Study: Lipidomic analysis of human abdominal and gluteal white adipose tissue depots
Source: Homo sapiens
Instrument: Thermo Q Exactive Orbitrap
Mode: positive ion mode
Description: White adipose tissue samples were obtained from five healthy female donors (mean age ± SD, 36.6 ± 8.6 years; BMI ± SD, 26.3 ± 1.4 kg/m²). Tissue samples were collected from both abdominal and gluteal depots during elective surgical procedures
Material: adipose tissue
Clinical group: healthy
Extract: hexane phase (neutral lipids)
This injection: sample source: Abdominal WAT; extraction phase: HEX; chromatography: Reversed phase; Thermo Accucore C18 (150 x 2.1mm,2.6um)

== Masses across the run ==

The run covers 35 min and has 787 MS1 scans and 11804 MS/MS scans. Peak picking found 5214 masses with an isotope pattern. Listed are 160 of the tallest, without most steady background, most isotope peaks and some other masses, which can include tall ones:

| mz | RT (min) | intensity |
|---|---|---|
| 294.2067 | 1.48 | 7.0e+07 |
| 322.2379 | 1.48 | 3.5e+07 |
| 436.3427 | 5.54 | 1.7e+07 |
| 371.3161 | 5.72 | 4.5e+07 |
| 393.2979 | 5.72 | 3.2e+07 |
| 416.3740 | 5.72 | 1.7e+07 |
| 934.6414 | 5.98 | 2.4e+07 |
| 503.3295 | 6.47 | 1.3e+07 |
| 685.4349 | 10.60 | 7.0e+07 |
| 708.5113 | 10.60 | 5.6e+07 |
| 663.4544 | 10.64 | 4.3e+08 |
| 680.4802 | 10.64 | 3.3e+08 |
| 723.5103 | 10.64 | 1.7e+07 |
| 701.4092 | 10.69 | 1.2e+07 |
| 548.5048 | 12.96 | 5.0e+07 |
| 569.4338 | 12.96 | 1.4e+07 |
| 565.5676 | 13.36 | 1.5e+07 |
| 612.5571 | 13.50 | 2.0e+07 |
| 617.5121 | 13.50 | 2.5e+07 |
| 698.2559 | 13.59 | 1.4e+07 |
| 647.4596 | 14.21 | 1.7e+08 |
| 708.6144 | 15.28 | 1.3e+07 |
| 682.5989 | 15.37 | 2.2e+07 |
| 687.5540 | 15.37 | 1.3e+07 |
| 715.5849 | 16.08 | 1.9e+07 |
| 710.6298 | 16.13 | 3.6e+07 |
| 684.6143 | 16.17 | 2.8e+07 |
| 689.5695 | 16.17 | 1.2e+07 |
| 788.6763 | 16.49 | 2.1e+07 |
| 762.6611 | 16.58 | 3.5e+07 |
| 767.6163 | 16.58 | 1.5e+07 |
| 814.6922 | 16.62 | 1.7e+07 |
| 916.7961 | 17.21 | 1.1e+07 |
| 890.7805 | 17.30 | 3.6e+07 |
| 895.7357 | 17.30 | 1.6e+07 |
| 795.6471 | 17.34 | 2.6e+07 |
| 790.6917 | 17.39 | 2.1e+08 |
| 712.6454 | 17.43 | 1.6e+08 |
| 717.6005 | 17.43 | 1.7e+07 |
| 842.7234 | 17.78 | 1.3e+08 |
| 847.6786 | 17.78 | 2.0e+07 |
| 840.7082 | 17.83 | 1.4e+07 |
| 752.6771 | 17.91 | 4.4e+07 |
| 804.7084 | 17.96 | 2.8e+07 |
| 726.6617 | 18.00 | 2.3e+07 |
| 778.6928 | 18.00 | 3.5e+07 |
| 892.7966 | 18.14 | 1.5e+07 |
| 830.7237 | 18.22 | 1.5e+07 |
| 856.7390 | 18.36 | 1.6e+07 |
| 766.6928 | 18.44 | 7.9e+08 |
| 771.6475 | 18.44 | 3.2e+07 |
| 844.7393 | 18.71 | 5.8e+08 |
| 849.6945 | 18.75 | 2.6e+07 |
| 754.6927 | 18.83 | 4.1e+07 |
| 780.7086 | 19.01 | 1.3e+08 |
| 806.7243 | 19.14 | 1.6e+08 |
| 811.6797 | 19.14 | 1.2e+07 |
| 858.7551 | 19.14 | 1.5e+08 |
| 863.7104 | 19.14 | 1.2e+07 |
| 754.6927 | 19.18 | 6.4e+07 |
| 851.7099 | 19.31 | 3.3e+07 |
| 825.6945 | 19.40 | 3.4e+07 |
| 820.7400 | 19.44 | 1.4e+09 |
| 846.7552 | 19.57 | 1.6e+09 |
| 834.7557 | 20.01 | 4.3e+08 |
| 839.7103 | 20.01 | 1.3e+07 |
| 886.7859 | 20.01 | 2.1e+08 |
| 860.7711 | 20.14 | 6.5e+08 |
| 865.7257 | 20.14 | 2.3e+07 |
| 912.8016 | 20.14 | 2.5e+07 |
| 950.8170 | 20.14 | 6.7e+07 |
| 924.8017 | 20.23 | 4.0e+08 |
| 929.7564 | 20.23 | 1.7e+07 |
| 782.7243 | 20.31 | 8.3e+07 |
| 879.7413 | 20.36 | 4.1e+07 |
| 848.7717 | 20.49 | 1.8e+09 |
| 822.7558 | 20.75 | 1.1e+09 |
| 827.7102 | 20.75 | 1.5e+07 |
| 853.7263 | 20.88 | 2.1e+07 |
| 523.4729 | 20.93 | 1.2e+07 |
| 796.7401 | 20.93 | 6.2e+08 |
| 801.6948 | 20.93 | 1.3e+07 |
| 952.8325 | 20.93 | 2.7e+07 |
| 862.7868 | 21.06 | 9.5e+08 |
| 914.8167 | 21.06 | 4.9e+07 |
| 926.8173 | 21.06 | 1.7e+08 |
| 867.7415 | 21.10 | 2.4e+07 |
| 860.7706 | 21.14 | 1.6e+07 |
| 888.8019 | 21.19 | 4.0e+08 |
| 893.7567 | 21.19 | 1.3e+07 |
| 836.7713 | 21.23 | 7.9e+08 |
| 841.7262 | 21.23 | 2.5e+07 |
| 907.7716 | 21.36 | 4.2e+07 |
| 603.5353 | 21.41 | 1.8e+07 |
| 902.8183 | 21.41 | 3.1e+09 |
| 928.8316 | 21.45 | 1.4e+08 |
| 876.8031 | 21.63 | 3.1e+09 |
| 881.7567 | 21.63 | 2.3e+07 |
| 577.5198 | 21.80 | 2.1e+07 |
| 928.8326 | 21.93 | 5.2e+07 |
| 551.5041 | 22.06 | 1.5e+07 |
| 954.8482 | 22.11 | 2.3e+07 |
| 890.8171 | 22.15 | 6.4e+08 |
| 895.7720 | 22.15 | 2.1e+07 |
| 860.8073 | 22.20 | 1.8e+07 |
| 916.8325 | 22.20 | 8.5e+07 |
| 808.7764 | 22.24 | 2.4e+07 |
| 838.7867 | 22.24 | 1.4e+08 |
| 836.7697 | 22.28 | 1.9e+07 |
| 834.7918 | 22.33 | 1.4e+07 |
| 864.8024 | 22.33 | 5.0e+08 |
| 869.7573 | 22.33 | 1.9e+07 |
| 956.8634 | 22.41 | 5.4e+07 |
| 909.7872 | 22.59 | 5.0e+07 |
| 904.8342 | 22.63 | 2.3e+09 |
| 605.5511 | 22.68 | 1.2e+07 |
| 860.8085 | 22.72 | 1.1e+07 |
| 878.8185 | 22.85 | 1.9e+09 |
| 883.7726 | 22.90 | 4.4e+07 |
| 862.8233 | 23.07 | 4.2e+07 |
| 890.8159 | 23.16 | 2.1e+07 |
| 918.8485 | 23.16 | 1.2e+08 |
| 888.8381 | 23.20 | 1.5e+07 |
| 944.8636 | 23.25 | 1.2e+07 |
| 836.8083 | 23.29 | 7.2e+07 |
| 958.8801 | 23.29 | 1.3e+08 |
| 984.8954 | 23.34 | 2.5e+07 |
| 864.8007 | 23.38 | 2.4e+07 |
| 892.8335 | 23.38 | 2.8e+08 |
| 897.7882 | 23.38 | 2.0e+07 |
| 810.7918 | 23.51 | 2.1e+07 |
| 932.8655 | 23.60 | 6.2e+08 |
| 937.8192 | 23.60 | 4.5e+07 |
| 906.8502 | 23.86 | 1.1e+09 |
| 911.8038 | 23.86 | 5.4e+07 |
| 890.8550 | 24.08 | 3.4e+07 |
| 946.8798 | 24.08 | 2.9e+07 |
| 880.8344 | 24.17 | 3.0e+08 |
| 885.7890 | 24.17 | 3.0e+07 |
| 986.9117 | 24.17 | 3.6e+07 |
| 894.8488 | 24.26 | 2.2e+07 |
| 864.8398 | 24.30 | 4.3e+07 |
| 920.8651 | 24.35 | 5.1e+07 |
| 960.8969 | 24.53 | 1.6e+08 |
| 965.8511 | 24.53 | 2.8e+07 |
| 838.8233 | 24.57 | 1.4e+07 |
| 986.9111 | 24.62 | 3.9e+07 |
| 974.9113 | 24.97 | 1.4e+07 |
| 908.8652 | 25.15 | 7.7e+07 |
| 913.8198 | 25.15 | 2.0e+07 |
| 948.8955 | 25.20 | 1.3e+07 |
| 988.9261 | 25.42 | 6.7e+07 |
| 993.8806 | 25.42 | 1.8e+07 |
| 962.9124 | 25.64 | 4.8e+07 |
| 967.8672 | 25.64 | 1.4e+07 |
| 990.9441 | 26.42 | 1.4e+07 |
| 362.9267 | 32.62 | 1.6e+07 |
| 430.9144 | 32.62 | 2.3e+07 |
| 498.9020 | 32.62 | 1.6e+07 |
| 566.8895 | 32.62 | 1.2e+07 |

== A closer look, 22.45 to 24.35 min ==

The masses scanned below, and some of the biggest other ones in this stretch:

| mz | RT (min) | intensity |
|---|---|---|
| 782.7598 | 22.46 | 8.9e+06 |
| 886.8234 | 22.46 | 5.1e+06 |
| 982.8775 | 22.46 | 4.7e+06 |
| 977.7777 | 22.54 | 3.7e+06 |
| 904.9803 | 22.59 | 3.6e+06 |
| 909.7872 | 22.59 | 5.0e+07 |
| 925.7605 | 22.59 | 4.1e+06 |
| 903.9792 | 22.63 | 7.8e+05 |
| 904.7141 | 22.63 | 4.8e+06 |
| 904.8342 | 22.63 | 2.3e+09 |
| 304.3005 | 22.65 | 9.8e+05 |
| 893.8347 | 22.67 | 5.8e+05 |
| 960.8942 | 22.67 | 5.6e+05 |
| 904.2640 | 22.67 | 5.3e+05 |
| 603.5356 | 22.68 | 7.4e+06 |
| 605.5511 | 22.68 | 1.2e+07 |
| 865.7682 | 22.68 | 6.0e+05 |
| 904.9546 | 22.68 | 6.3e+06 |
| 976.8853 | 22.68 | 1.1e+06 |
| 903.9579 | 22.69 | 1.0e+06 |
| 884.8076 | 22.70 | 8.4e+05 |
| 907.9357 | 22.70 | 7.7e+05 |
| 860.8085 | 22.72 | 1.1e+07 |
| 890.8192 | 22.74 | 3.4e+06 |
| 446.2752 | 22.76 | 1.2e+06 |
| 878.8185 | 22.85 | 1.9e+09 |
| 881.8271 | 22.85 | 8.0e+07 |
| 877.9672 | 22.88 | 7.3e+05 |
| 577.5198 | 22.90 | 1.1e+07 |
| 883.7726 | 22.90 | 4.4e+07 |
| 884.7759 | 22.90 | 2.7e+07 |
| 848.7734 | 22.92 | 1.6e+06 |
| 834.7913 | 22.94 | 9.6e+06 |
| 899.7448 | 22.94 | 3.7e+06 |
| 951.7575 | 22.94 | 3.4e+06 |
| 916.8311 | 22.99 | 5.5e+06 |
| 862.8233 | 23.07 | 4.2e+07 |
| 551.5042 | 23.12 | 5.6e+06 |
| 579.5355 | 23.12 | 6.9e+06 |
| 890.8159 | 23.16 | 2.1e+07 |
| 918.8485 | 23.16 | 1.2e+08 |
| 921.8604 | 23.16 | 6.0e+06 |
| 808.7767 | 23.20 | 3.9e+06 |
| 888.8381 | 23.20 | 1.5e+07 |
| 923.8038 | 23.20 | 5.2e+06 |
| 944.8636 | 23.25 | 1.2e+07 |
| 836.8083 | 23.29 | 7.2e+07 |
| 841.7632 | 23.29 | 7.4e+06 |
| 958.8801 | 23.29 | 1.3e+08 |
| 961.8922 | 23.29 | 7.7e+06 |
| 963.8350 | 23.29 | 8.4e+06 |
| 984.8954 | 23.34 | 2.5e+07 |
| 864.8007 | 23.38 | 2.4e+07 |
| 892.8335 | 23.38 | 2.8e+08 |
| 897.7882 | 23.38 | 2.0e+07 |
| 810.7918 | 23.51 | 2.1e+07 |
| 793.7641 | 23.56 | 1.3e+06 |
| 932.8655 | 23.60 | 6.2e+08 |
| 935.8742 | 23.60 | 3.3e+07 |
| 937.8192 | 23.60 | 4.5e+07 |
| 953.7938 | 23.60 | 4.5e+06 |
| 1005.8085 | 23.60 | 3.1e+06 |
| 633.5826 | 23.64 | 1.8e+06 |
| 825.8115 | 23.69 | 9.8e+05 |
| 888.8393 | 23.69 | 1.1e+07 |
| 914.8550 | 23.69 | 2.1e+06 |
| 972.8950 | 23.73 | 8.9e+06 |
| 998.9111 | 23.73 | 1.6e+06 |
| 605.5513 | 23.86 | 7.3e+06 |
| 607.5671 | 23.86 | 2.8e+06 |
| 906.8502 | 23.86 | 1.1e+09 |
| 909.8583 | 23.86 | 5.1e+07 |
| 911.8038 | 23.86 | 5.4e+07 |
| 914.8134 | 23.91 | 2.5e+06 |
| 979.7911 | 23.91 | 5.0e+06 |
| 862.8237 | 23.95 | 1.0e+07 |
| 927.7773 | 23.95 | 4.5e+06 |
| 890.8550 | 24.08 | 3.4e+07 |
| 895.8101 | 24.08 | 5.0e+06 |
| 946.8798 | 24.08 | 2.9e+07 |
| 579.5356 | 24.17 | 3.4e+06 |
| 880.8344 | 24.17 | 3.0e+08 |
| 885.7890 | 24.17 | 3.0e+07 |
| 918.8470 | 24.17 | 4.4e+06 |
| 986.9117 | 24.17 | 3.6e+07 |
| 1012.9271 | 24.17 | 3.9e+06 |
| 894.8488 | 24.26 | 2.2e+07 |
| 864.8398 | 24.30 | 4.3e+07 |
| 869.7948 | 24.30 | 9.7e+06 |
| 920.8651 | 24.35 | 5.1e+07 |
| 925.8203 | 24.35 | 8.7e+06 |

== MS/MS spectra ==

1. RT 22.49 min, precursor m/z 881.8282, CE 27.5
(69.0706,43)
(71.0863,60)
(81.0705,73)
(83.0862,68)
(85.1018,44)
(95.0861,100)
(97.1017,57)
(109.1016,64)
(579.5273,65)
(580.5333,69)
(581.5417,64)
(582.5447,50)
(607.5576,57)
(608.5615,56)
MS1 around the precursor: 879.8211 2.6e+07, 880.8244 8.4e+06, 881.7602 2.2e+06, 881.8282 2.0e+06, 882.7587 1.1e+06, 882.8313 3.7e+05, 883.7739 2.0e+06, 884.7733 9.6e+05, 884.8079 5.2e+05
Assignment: The ion is C54H109N2O6+. This ion alone may not settle the call.
Peak formulas, by exact mass: 69.0706 C5H9+; 71.0863 C5H11+; 81.0705 C6H9+; 83.0862 C6H11+; 85.1018 C6H13+; 95.0861 C7H11+; 97.1017 C7H13+; 109.1016 C8H13+; 580.5333 C36H70NO4+

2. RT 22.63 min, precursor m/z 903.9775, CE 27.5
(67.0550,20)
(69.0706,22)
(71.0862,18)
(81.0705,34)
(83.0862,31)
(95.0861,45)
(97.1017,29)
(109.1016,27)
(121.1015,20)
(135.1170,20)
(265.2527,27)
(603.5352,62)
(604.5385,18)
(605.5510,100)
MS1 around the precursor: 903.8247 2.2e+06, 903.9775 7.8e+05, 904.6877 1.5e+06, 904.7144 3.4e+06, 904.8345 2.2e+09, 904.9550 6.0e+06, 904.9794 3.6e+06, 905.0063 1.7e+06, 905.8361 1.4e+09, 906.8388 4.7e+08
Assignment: Low-mass fragments fit 109.1016 C8H13+, 97.1017 C7H13+, 95.0861 C7H11+, 83.0862 C6H11+, 81.0705 C6H9+, 71.0862 C5H11+, 69.0706 C5H9+, 67.0550 C5H7+. The spectrum may be mixed.

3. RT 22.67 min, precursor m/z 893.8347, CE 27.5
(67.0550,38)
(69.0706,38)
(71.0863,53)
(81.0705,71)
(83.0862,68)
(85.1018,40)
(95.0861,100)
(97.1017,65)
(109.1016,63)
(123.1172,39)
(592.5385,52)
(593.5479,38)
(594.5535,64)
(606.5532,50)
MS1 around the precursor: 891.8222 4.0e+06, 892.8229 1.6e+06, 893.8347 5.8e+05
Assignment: Best ion formula, uncertain: C56H110NO6+.

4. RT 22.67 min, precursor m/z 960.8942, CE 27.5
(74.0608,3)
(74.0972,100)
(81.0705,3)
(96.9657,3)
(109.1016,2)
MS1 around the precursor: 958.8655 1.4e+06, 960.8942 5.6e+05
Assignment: The ion is C61H118NO6+.

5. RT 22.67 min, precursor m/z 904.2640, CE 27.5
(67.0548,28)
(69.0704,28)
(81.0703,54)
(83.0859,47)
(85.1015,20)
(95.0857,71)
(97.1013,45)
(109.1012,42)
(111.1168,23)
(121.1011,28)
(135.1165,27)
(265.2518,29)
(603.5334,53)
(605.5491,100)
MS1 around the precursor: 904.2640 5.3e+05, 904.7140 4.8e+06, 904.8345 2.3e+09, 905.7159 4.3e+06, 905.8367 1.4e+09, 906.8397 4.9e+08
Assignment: Low-mass fragments fit 111.1168 C8H15+, 109.1012 C8H13+, 97.1013 C7H13+, 95.0857 C7H11+, 85.1015 C6H13+, 83.0859 C6H11+, 81.0703 C6H9+, 69.0704 C5H9+, 67.0548 C5H7+. The spectrum may be mixed.

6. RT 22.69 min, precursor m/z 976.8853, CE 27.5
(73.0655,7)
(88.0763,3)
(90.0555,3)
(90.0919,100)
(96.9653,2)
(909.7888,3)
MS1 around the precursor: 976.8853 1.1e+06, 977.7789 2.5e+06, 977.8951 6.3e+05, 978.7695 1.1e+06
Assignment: Low-mass fragments fit 90.0919 C4H12NO+, 73.0655 C4H9O+.

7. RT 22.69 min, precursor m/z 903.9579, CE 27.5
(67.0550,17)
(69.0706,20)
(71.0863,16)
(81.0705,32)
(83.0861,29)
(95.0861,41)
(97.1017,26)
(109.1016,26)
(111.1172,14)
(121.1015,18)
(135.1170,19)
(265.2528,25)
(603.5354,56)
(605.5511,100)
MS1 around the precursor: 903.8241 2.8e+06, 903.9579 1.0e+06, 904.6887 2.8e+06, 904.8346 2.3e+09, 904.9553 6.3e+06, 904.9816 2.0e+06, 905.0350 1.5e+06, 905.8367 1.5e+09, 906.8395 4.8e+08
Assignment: Low-mass fragments fit 111.1172 C8H15+, 109.1016 C8H13+, 97.1017 C7H13+, 95.0861 C7H11+, 83.0861 C6H11+, 81.0705 C6H9+, 71.0863 C5H11+, 69.0706 C5H9+, 67.0550 C5H7+. The spectrum may be mixed.

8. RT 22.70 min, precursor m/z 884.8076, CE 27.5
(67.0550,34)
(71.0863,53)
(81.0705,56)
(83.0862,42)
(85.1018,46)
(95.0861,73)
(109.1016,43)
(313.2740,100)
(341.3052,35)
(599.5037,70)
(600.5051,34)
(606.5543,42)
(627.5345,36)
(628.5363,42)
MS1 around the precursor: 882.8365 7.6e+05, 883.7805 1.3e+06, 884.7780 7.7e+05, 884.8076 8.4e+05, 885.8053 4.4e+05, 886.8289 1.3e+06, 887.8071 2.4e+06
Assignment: Best ion formula, uncertain: C57H106NO5+. This ion alone may not settle the call.
Peak formulas, by exact mass: 67.0550 C5H7+; 71.0863 C5H11+; 81.0705 C6H9+; 83.0862 C6H11+; 85.1018 C6H13+; 95.0861 C7H11+; 109.1016 C8H13+

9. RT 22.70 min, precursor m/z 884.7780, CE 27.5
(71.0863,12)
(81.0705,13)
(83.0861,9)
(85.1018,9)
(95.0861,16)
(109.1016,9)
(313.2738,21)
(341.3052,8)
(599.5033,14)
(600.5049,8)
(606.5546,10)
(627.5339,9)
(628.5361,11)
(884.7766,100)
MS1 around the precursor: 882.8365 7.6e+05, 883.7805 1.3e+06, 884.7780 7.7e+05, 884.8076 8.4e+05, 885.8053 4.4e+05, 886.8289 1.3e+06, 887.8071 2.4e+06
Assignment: The ion is C55H104NaO6+. Likely class: Glycerolipids. The selected precursor is its M+1 isotope peak. The spectrum may be mixed.

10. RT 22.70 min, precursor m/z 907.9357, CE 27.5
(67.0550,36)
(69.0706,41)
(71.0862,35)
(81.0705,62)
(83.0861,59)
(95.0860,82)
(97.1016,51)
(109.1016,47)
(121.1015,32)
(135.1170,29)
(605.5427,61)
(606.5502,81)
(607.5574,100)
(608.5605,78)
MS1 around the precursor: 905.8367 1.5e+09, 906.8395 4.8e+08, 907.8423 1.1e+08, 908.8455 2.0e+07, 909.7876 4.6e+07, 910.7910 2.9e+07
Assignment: Low-mass fragments fit 109.1016 C8H13+, 97.1016 C7H13+, 95.0860 C7H11+, 83.0861 C6H11+, 81.0705 C6H9+, 71.0862 C5H11+, 69.0706 C5H9+, 67.0550 C5H7+. The spectrum may be mixed.

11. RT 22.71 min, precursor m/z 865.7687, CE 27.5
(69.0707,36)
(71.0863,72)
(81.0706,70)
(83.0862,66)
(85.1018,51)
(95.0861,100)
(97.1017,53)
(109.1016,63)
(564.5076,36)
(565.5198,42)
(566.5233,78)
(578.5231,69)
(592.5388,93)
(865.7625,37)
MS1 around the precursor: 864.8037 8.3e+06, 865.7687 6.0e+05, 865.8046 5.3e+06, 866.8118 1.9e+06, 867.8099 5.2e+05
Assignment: Low-mass fragments fit 109.1016 C8H13+, 97.1017 C7H13+, 95.0861 C7H11+, 85.1018 C6H13+, 83.0862 C6H11+, 81.0706 C6H9+, 71.0863 C5H11+, 69.0707 C5H9+. The spectrum may be mixed.

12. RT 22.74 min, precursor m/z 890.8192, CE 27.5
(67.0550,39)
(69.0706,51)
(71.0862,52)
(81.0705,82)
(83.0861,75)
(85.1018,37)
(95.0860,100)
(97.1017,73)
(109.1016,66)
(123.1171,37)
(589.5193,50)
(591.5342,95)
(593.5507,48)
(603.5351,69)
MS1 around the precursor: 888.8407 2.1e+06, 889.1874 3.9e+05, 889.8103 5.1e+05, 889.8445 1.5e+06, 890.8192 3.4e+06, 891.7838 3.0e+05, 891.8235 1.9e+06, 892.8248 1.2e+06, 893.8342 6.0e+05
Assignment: Lipid: TG 53:2 (C56H104O6, [M+NH4]+).
Peak formulas, by exact mass: 67.0550 C5H7+; 69.0706 C5H9+; 71.0862 C5H11+; 81.0705 C6H9+; 83.0861 C6H11+; 85.1018 C6H13+; 95.0860 C7H11+; 97.1017 C7H13+; 109.1016 C8H13+

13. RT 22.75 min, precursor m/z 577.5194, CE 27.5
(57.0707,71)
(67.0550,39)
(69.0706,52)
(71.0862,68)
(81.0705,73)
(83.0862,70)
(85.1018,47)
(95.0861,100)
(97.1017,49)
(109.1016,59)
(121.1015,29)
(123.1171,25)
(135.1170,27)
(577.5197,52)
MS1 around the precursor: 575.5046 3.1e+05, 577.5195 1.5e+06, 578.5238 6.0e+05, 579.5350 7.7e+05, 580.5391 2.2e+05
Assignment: The ion is C37H69O4+. Likely class: Glycerolipids.
Peak formulas, by exact mass: 57.0707 C4H9+; 67.0550 C5H7+; 69.0706 C5H9+; 71.0862 C5H11+; 81.0705 C6H9+; 83.0862 C6H11+; 85.1018 C6H13+; 95.0861 C7H11+; 97.1017 C7H13+; 109.1016 C8H13+; 577.5197 precursor

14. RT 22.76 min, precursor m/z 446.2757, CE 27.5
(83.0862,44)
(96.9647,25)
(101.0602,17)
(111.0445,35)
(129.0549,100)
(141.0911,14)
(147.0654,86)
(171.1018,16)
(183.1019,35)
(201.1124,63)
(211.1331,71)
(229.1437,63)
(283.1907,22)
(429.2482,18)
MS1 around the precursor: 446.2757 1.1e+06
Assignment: Ion C22H40NO8+, likely [M+NH4]+ of C22H36O8; structure open.
Peak formulas, by exact mass: 83.0862 C6H11+; 101.0602 C5H9O2+; 111.0445 C6H7O2+; 129.0549 C6H9O3+; 141.0911 C8H13O2+; 147.0654 C6H11O4+; 171.1018 C9H15O3+; 183.1019 C10H15O3+; 201.1124 C10H17O4+; 211.1331 C12H19O3+; 229.1437 C12H21O4+; 283.1907 C16H27O4+
Possible structures for C22H36O8 [M+NH4]+ (probability): O=C1CCCCC(=O)OCCCCOC(=O)CCCCC(=O)OCCCCCCO1 (in silico) 0.09; CC1(C)COC(=O)CCCCC(=O)OCC(C)(C)COC(=O)CCCCC(=O)OC1 0.04; O=C1CCCCCCC(=O)OCCCCOC(=O)CCCCC(=O)OCCCCO1 (in silico) 0.03; none of these 0.84

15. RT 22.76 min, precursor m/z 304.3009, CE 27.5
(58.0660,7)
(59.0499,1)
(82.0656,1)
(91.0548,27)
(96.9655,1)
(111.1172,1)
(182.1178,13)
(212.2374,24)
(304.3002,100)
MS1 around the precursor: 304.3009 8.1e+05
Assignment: [M]+ of C21H38N: Benzododecinium, CCCCCCCCCCCC[N+](C)(C)Cc1ccccc1, or an isomer much like it. Likely class: Benzene and substituted derivatives.
Peak formulas, by exact mass: 58.0660 C3H8N+; 91.0548 C7H7+; 212.2374 C14H30N+ (loss of C7H8); 304.3002 precursor

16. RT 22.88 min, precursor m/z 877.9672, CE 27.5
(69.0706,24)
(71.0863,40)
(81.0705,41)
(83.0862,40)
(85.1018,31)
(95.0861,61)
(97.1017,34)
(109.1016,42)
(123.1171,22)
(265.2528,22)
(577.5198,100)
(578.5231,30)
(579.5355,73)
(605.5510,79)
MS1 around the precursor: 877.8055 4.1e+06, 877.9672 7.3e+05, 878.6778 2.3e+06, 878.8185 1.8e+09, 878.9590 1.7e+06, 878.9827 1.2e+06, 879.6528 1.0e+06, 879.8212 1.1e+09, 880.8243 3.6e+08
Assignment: Low-mass fragments fit 109.1016 C8H13+, 97.1017 C7H13+, 95.0861 C7H11+, 85.1018 C6H13+, 83.0862 C6H11+, 81.0705 C6H9+, 71.0863 C5H11+, 69.0706 C5H9+. The spectrum may be mixed.

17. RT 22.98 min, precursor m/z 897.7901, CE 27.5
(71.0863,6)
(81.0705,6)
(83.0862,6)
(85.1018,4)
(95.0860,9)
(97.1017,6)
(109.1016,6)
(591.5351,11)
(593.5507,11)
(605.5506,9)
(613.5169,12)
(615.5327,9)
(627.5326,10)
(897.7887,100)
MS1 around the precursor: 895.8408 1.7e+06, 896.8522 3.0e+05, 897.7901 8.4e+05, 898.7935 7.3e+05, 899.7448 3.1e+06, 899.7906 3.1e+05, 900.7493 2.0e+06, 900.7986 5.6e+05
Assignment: The ion is C56H106NaO6+. Likely class: Glycerolipids.
Peak formulas, by exact mass: 71.0863 C5H11+; 81.0705 C6H9+; 83.0862 C6H11+; 85.1018 C6H13+; 95.0860 C7H11+; 97.1017 C7H13+; 109.1016 C8H13+; 591.5351 C36H72NaO4+; 593.5507 C36H74NaO4+; 605.5506 C37H74NaO4+; 897.7887 precursor

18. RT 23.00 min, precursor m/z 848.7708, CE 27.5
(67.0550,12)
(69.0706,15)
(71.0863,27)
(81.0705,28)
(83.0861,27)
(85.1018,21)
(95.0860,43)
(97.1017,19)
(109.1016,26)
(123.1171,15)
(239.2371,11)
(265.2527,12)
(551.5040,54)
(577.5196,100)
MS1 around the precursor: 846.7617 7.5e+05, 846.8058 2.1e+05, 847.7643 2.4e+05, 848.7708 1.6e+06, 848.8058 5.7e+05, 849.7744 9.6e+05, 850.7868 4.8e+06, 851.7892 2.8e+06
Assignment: Ion C53H102NO6+, likely [M+NH4]+ of C53H98O6; structure open. Likely class: Glycerolipids.
Peak formulas, by exact mass: 67.0550 C5H7+; 69.0706 C5H9+; 71.0863 C5H11+; 81.0705 C6H9+; 83.0861 C6H11+; 85.1018 C6H13+; 95.0860 C7H11+; 97.1017 C7H13+; 109.1016 C8H13+; 239.2371 C16H31O+; 551.5040 C35H67O4+; 577.5196 C37H69O4+

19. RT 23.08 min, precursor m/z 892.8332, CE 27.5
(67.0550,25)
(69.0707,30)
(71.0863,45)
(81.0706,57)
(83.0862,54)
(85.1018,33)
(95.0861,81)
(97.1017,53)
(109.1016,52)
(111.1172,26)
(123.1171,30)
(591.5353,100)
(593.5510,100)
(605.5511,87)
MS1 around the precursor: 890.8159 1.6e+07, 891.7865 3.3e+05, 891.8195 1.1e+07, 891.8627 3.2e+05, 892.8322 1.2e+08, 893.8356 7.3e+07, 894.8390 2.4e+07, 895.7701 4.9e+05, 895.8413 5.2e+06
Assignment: Level 3: TG 53:1 | C56H106O6 | [M+NH4]+.
Peak formulas, by exact mass: 67.0550 C5H7+; 69.0707 C5H9+; 71.0863 C5H11+; 81.0706 C6H9+; 83.0862 C6H11+; 85.1018 C6H13+; 95.0861 C7H11+; 97.1017 C7H13+; 109.1016 C8H13+; 111.1172 C8H15+; 591.5353 C38H71O4+; 593.5510 C38H73O4+; 605.5511 C39H73O4+

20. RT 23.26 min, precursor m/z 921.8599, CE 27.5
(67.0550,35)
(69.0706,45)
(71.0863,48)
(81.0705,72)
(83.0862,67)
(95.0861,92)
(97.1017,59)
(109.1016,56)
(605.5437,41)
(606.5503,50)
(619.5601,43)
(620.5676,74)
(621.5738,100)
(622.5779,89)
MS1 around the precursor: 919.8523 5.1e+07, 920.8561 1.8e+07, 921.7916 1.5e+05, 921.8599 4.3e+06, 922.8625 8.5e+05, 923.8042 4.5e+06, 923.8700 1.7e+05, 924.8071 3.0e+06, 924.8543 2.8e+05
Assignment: The ion is C57H113N2O6+. This ion alone may not settle the call.
Peak formulas, by exact mass: 67.0550 C5H7+; 69.0706 C5H9+; 71.0863 C5H11+; 81.0705 C6H9+; 83.0862 C6H11+; 95.0861 C7H11+; 97.1017 C7H13+; 109.1016 C8H13+; 606.5503 C38H72NO4+; 622.5779 C39H76NO4+

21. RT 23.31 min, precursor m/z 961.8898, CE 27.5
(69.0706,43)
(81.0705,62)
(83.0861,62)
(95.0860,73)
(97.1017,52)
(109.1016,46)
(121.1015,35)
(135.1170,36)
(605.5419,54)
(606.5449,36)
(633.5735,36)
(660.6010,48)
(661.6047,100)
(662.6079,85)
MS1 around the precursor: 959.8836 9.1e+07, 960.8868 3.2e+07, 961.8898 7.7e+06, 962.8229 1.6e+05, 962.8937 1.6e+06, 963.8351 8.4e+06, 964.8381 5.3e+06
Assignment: The ion is C60H117N2O6+. This ion alone may not settle the call.
Peak formulas, by exact mass: 69.0706 C5H9+; 81.0705 C6H9+; 83.0861 C6H11+; 95.0860 C7H11+; 97.1017 C7H13+; 109.1016 C8H13+; 605.5419 C38H71NO4+•; 633.5735 C40H75NO4+•; 661.6047 C42H79NO4+•

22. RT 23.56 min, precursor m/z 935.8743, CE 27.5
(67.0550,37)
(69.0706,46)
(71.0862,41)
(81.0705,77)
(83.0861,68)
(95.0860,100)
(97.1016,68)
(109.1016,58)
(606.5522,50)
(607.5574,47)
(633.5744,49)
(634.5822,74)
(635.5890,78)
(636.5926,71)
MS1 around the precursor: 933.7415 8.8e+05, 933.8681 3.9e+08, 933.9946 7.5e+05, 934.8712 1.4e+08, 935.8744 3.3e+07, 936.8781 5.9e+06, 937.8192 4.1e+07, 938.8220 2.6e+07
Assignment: The ion is C58H115N2O6+. This ion alone may not settle the call.
Peak formulas, by exact mass: 67.0550 C5H7+; 69.0706 C5H9+; 71.0862 C5H11+; 81.0705 C6H9+; 83.0861 C6H11+; 95.0860 C7H11+; 97.1016 C7H13+; 109.1016 C8H13+; 633.5744 C40H75NO4+•; 634.5822 C40H76NO4+

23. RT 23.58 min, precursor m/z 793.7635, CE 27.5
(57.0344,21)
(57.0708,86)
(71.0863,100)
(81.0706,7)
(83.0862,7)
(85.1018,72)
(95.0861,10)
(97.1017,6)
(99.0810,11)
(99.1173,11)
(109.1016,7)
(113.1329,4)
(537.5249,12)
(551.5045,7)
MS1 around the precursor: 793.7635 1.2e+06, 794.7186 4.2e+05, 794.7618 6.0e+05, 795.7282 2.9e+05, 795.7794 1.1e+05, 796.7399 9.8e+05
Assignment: Ion C51H101O5+, likely [M+H]+ of C51H100O5; structure open. Likely class: Glycerolipids.
Peak formulas, by exact mass: 57.0344 C3H5O+; 57.0708 C4H9+; 71.0863 C5H11+; 81.0706 C6H9+; 83.0862 C6H11+; 85.1018 C6H13+; 95.0861 C7H11+; 97.1017 C7H13+; 99.0810 C6H11O+; 99.1173 C7H15+; 109.1016 C8H13+; 113.1329 C8H17+; 537.5249 C35H69O3+; 551.5045 C35H67O4+

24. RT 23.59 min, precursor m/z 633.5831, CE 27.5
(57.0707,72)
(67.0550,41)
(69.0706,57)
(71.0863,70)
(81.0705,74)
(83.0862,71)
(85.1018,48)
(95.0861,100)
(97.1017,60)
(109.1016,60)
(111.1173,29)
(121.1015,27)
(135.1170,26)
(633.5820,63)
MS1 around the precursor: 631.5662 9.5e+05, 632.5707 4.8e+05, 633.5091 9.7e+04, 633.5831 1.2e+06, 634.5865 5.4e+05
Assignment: The ion is C41H77O4+. Likely class: Glycerolipids.
Peak formulas, by exact mass: 57.0707 C4H9+; 67.0550 C5H7+; 69.0706 C5H9+; 71.0863 C5H11+; 81.0705 C6H9+; 83.0862 C6H11+; 85.1018 C6H13+; 95.0861 C7H11+; 97.1017 C7H13+; 109.1016 C8H13+; 111.1173 C8H15+; 633.5820 precursor

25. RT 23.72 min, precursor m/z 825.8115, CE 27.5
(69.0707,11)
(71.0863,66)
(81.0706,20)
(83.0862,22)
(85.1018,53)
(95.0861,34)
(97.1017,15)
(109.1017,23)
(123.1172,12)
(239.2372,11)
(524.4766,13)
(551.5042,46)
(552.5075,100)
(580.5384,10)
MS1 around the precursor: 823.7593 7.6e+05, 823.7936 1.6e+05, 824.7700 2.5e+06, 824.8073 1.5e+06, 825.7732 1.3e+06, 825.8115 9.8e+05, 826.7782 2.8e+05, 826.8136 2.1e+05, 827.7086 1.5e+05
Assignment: Best ion formula, uncertain: C52H106NO5+. The selected precursor is its M+1 isotope peak. The spectrum may be mixed.

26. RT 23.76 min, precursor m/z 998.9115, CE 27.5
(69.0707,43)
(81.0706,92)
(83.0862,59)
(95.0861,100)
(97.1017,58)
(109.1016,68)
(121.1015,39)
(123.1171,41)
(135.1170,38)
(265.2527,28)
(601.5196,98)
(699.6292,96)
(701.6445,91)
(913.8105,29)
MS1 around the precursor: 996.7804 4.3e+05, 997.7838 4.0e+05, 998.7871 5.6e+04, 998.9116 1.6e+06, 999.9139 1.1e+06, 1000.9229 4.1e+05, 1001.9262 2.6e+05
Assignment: The ion is C64H120NO6+. Likely class: Glycerolipids.
Peak formulas, by exact mass: 69.0707 C5H9+; 81.0706 C6H9+; 83.0862 C6H11+; 95.0861 C7H11+; 97.1017 C7H13+; 109.1016 C8H13+; 601.5196 C39H69O4+; 913.8105 C58H107NO6+•

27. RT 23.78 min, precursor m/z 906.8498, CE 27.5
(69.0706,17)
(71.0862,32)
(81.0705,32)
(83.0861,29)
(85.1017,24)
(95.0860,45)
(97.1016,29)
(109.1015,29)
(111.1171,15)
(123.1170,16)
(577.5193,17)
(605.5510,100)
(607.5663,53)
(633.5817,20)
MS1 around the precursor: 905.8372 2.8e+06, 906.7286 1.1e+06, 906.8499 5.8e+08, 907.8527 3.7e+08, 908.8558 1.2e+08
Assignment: triacylglycerol; TG 54:1; C57H108O6; [M+NH4]+. Only the total of carbons and double bonds is known.
Peak formulas, by exact mass: 69.0706 C5H9+; 71.0862 C5H11+; 81.0705 C6H9+; 83.0861 C6H11+; 85.1017 C6H13+; 95.0860 C7H11+; 97.1016 C7H13+; 109.1015 C8H13+; 111.1171 C8H15+; 605.5510 C39H73O4+

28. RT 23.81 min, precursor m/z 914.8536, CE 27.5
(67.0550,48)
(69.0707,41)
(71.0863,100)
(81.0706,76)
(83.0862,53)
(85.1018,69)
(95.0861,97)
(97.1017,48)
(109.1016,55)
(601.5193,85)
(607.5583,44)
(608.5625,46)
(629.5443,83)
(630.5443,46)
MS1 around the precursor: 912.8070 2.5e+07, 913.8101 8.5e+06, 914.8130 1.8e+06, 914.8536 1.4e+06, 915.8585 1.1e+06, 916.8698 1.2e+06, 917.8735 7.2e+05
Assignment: The ion is C59H112NO5+. This ion alone may not settle the call.
Peak formulas, by exact mass: 67.0550 C5H7+; 69.0707 C5H9+; 71.0863 C5H11+; 81.0706 C6H9+; 83.0862 C6H11+; 85.1018 C6H13+; 95.0861 C7H11+; 97.1017 C7H13+; 109.1016 C8H13+; 608.5625 C38H74NO4+

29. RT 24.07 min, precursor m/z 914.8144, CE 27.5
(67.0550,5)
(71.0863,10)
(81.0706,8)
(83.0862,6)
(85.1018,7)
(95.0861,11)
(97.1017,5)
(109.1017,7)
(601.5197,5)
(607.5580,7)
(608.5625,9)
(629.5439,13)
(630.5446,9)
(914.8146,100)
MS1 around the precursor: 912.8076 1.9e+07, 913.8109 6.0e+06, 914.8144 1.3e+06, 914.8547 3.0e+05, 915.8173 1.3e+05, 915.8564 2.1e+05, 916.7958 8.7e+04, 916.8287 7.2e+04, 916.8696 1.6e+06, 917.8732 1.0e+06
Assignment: Formula only (level 4): ion C58H108NO6+; adduct uncertain.
Peak formulas, by exact mass: 67.0550 C5H7+; 71.0863 C5H11+; 81.0706 C6H9+; 83.0862 C6H11+; 85.1018 C6H13+; 95.0861 C7H11+; 97.1017 C7H13+; 109.1017 C8H13+; 601.5197 C39H69O4+; 608.5625 C38H74NO4+; 914.8146 precursor

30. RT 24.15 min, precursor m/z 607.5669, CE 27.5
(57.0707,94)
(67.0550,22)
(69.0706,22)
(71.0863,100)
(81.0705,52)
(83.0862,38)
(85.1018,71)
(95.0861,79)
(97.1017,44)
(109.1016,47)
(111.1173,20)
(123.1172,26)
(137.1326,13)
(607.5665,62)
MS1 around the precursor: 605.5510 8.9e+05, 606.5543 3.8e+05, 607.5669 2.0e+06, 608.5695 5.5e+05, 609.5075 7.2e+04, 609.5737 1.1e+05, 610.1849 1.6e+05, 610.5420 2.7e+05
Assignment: The ion is C39H75O4+. Likely class: Glycerolipids.
Peak formulas, by exact mass: 57.0707 C4H9+; 67.0550 C5H7+; 69.0706 C5H9+; 71.0863 C5H11+; 81.0705 C6H9+; 83.0862 C6H11+; 85.1018 C6H13+; 95.0861 C7H11+; 97.1017 C7H13+; 109.1016 C8H13+; 111.1173 C8H15+; 137.1326 C10H17+; 607.5665 precursor

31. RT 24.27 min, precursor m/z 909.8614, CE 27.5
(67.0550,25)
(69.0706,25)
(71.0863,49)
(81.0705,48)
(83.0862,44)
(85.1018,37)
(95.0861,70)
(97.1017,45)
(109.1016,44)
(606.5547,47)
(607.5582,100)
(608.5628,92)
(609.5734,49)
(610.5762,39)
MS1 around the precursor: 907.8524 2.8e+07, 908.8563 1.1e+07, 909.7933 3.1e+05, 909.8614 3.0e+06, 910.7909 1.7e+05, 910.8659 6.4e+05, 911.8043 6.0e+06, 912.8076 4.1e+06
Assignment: Best ion formula, uncertain: C56H113N2O6+. This ion alone may not settle the call.
Peak formulas, by exact mass: 67.0550 C5H7+; 69.0706 C5H9+; 71.0863 C5H11+; 81.0705 C6H9+; 83.0862 C6H11+; 85.1018 C6H13+; 95.0861 C7H11+; 97.1017 C7H13+; 109.1016 C8H13+; 608.5628 C38H74NO4+

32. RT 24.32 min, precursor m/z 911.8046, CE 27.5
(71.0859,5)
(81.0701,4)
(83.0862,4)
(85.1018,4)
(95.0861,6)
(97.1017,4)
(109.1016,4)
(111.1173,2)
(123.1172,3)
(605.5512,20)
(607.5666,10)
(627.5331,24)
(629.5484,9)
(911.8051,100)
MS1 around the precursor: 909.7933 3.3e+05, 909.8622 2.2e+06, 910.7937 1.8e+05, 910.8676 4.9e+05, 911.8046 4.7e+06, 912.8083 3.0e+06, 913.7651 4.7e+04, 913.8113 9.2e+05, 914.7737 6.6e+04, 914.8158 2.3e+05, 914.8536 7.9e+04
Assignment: This mass peaks at the same time as that of scan 27, and together they fit one molecule, C57H108O6, as [M+NH4]+ there and [M+Na]+ here. The ion is then C57H108NaO6+.
Peak formulas, by exact mass: 71.0859 C5H11+; 81.0701 C6H9+; 83.0862 C6H11+; 85.1018 C6H13+; 95.0861 C7H11+; 97.1017 C7H13+; 109.1016 C8H13+; 111.1173 C8H15+; 627.5331 C39H72NaO4+; 911.8051 precursor

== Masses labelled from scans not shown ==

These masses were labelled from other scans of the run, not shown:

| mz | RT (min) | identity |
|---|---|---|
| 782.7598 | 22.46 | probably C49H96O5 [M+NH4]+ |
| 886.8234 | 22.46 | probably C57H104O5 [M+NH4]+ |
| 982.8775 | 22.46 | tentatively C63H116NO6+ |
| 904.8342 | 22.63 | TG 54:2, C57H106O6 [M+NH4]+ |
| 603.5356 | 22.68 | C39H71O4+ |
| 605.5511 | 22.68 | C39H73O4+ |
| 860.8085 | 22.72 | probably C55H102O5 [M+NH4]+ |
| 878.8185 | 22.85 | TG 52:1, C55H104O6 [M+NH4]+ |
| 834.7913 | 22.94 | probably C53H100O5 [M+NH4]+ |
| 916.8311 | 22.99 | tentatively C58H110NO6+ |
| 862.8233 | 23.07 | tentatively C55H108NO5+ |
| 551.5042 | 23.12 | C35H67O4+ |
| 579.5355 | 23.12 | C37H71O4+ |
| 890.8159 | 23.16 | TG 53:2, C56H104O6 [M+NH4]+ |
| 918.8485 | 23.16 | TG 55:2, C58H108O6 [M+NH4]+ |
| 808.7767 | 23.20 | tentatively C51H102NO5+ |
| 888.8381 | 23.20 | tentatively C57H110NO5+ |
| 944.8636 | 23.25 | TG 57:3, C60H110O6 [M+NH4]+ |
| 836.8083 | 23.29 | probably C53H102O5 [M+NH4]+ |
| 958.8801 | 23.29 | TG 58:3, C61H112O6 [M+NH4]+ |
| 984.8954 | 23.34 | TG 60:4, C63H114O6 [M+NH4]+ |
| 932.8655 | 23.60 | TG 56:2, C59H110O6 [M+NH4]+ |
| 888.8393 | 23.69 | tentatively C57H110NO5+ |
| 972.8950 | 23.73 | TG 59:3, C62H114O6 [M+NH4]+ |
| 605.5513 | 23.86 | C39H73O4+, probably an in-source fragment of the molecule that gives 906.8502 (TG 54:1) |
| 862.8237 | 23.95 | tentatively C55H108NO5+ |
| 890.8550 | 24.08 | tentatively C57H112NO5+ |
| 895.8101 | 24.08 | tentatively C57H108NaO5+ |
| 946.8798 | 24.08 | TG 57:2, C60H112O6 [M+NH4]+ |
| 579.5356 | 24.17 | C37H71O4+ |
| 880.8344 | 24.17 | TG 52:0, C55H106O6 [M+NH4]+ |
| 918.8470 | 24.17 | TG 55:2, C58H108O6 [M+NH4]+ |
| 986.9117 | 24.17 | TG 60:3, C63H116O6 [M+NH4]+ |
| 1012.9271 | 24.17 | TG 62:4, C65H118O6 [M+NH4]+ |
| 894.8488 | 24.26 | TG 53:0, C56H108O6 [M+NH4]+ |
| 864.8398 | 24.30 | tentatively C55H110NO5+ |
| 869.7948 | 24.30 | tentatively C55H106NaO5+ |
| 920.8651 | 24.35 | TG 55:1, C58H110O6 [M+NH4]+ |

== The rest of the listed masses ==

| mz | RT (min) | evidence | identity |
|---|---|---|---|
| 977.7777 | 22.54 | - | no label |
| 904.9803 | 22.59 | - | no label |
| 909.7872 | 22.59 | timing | probably [M+Na]+ of the molecule that gives 904.8342 (TG 54:2) |
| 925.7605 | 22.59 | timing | probably [M+K]+ of the molecule that gives 904.8342 (TG 54:2) |
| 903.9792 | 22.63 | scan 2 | no label |
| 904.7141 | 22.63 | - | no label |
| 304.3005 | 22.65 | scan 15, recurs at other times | Benzododecinium or an isomer, C21H38N [M]+, usually a lab contaminant (perhaps background, or a peak's tail) |
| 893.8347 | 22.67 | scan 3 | perhaps an isotope peak of C56H110NO6+ |
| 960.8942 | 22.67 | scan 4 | C61H118NO6+ |
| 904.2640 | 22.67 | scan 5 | no label |
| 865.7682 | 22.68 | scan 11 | no label |
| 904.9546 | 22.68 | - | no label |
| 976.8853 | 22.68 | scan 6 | no label |
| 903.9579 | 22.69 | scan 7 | no label |
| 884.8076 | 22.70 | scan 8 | tentatively C57H106NO5+ |
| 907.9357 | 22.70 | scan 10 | no label |
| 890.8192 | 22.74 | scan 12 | TG 53:2, C56H104O6 [M+NH4]+ |
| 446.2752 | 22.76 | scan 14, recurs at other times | probably C22H36O8 [M+NH4]+ (perhaps background, or a peak's tail) |
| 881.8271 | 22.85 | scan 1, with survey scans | probably an isotope peak of 878.8185, and not the ion that its scan alone suggests |
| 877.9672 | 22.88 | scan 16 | no label |
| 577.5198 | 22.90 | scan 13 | C37H69O4+ |
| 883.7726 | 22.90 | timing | probably [M+Na]+ of the molecule that gives 878.8185 (TG 52:1) |
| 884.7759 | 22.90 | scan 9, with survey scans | probably an isotope peak of 883.7726 |
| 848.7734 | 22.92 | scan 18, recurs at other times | probably C53H98O6 [M+NH4]+ (perhaps background, or a peak's tail) |
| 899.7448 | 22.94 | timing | probably [M+K]+ of the molecule that gives 878.8185 (TG 52:1) |
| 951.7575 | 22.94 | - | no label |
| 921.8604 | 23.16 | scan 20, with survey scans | probably an isotope peak of 918.8485, and not the ion that its scan alone suggests |
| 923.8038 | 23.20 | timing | probably [M+Na]+ of the molecule that gives 918.8485 (TG 55:2) |
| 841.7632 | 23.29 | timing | probably [M+Na]+ of the molecule that gives 836.8083 (C53H102O5) |
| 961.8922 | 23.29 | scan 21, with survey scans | probably an isotope peak of 958.8801, and not the ion that its scan alone suggests |
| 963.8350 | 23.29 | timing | probably [M+Na]+ of the molecule that gives 958.8801 (TG 58:3) |
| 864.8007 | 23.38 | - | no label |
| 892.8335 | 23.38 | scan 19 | TG 53:1, C56H106O6 [M+NH4]+ |
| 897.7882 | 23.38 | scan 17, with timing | probably [M+Na]+ of the molecule that gives 892.8335 (TG 53:1) |
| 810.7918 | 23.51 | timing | probably [M+NH4]+ of the molecule that gives 793.7641 (C51H100O5) |
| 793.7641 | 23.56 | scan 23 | probably C51H100O5 [M+H]+ |
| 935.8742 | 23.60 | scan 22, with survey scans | probably an isotope peak of 932.8655, and not the ion that its scan alone suggests |
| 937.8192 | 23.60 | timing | probably [M+Na]+ of the molecule that gives 932.8655 (TG 56:2) |
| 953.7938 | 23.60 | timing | probably [M+K]+ of the molecule that gives 932.8655 (TG 56:2) |
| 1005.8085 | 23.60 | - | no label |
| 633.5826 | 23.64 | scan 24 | C41H77O4+ |
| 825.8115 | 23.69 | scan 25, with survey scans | probably an isotope peak of 824.8074 |
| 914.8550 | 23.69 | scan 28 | probably C59H112NO5+ |
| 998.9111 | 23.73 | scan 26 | C64H120NO6+ |
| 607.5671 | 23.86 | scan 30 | C39H75O4+ |
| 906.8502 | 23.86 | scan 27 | TG 54:1, C57H108O6 [M+NH4]+ |
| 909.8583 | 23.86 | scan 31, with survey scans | probably an isotope peak of 906.8502, and not the ion that its scan alone suggests |
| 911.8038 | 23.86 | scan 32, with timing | probably [M+Na]+ of the molecule that gives 906.8502 (TG 54:1) |
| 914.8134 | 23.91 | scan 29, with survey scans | probably an isotope peak of 911.8038, and not the ion that its scan alone suggests |
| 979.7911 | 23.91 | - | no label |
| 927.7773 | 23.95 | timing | probably [M+K]+ of the molecule that gives 906.8502 (TG 54:1) |
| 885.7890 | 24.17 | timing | probably [M+Na]+ of the molecule that gives 880.8344 (TG 52:0) |
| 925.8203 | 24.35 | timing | probably [M+Na]+ of the molecule that gives 920.8651 (TG 55:1) |

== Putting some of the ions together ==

- At 22.63 min, 3 masses probably come from one molecule, TG 54:2 (C57H106O6): 904.8342 [M+NH4]+, 909.7872 [M+Na]+ and 925.7605 [M+K]+.
- At 22.85 min, 3 masses probably come from one molecule, TG 52:1 (C55H104O6): 878.8185 [M+NH4]+, 883.7726 [M+Na]+ and 899.7448 [M+K]+.
- At 23.16 min, 2 masses probably come from one molecule, TG 55:2 (C58H108O6): 918.8485 [M+NH4]+ and 923.8038 [M+Na]+.
- At 23.29 min, 2 masses probably come from one molecule, TG 58:3 (C61H112O6): 958.8801 [M+NH4]+ and 963.8350 [M+Na]+.
- At 23.29 min, 2 masses probably come from one molecule, C53H102O5: 836.8083 [M+NH4]+ and 841.7632 [M+Na]+.
- At 23.38 min, 2 masses probably come from one molecule, TG 53:1 (C56H106O6): 892.8335 [M+NH4]+ and 897.7882 [M+Na]+.
- At 23.56 min, 2 masses probably come from one molecule, C51H100O5: 793.7641 [M+H]+ and 810.7918 [M+NH4]+.
- At 23.60 min, 3 masses probably come from one molecule, TG 56:2 (C59H110O6): 932.8655 [M+NH4]+, 937.8192 [M+Na]+ and 953.7938 [M+K]+.
- At 23.86 min, 4 masses probably come from one molecule, TG 54:1 (C57H108O6): 906.8502 [M+NH4]+, 911.8038 [M+Na]+, 927.7773 [M+K]+ and 605.5513 fragment.
- At 24.17 min, 2 masses probably come from one molecule, TG 52:0 (C55H106O6): 880.8344 [M+NH4]+ and 885.7890 [M+Na]+.
- At 24.35 min, 2 masses probably come from one molecule, TG 55:1 (C58H110O6): 920.8651 [M+NH4]+ and 925.8203 [M+Na]+.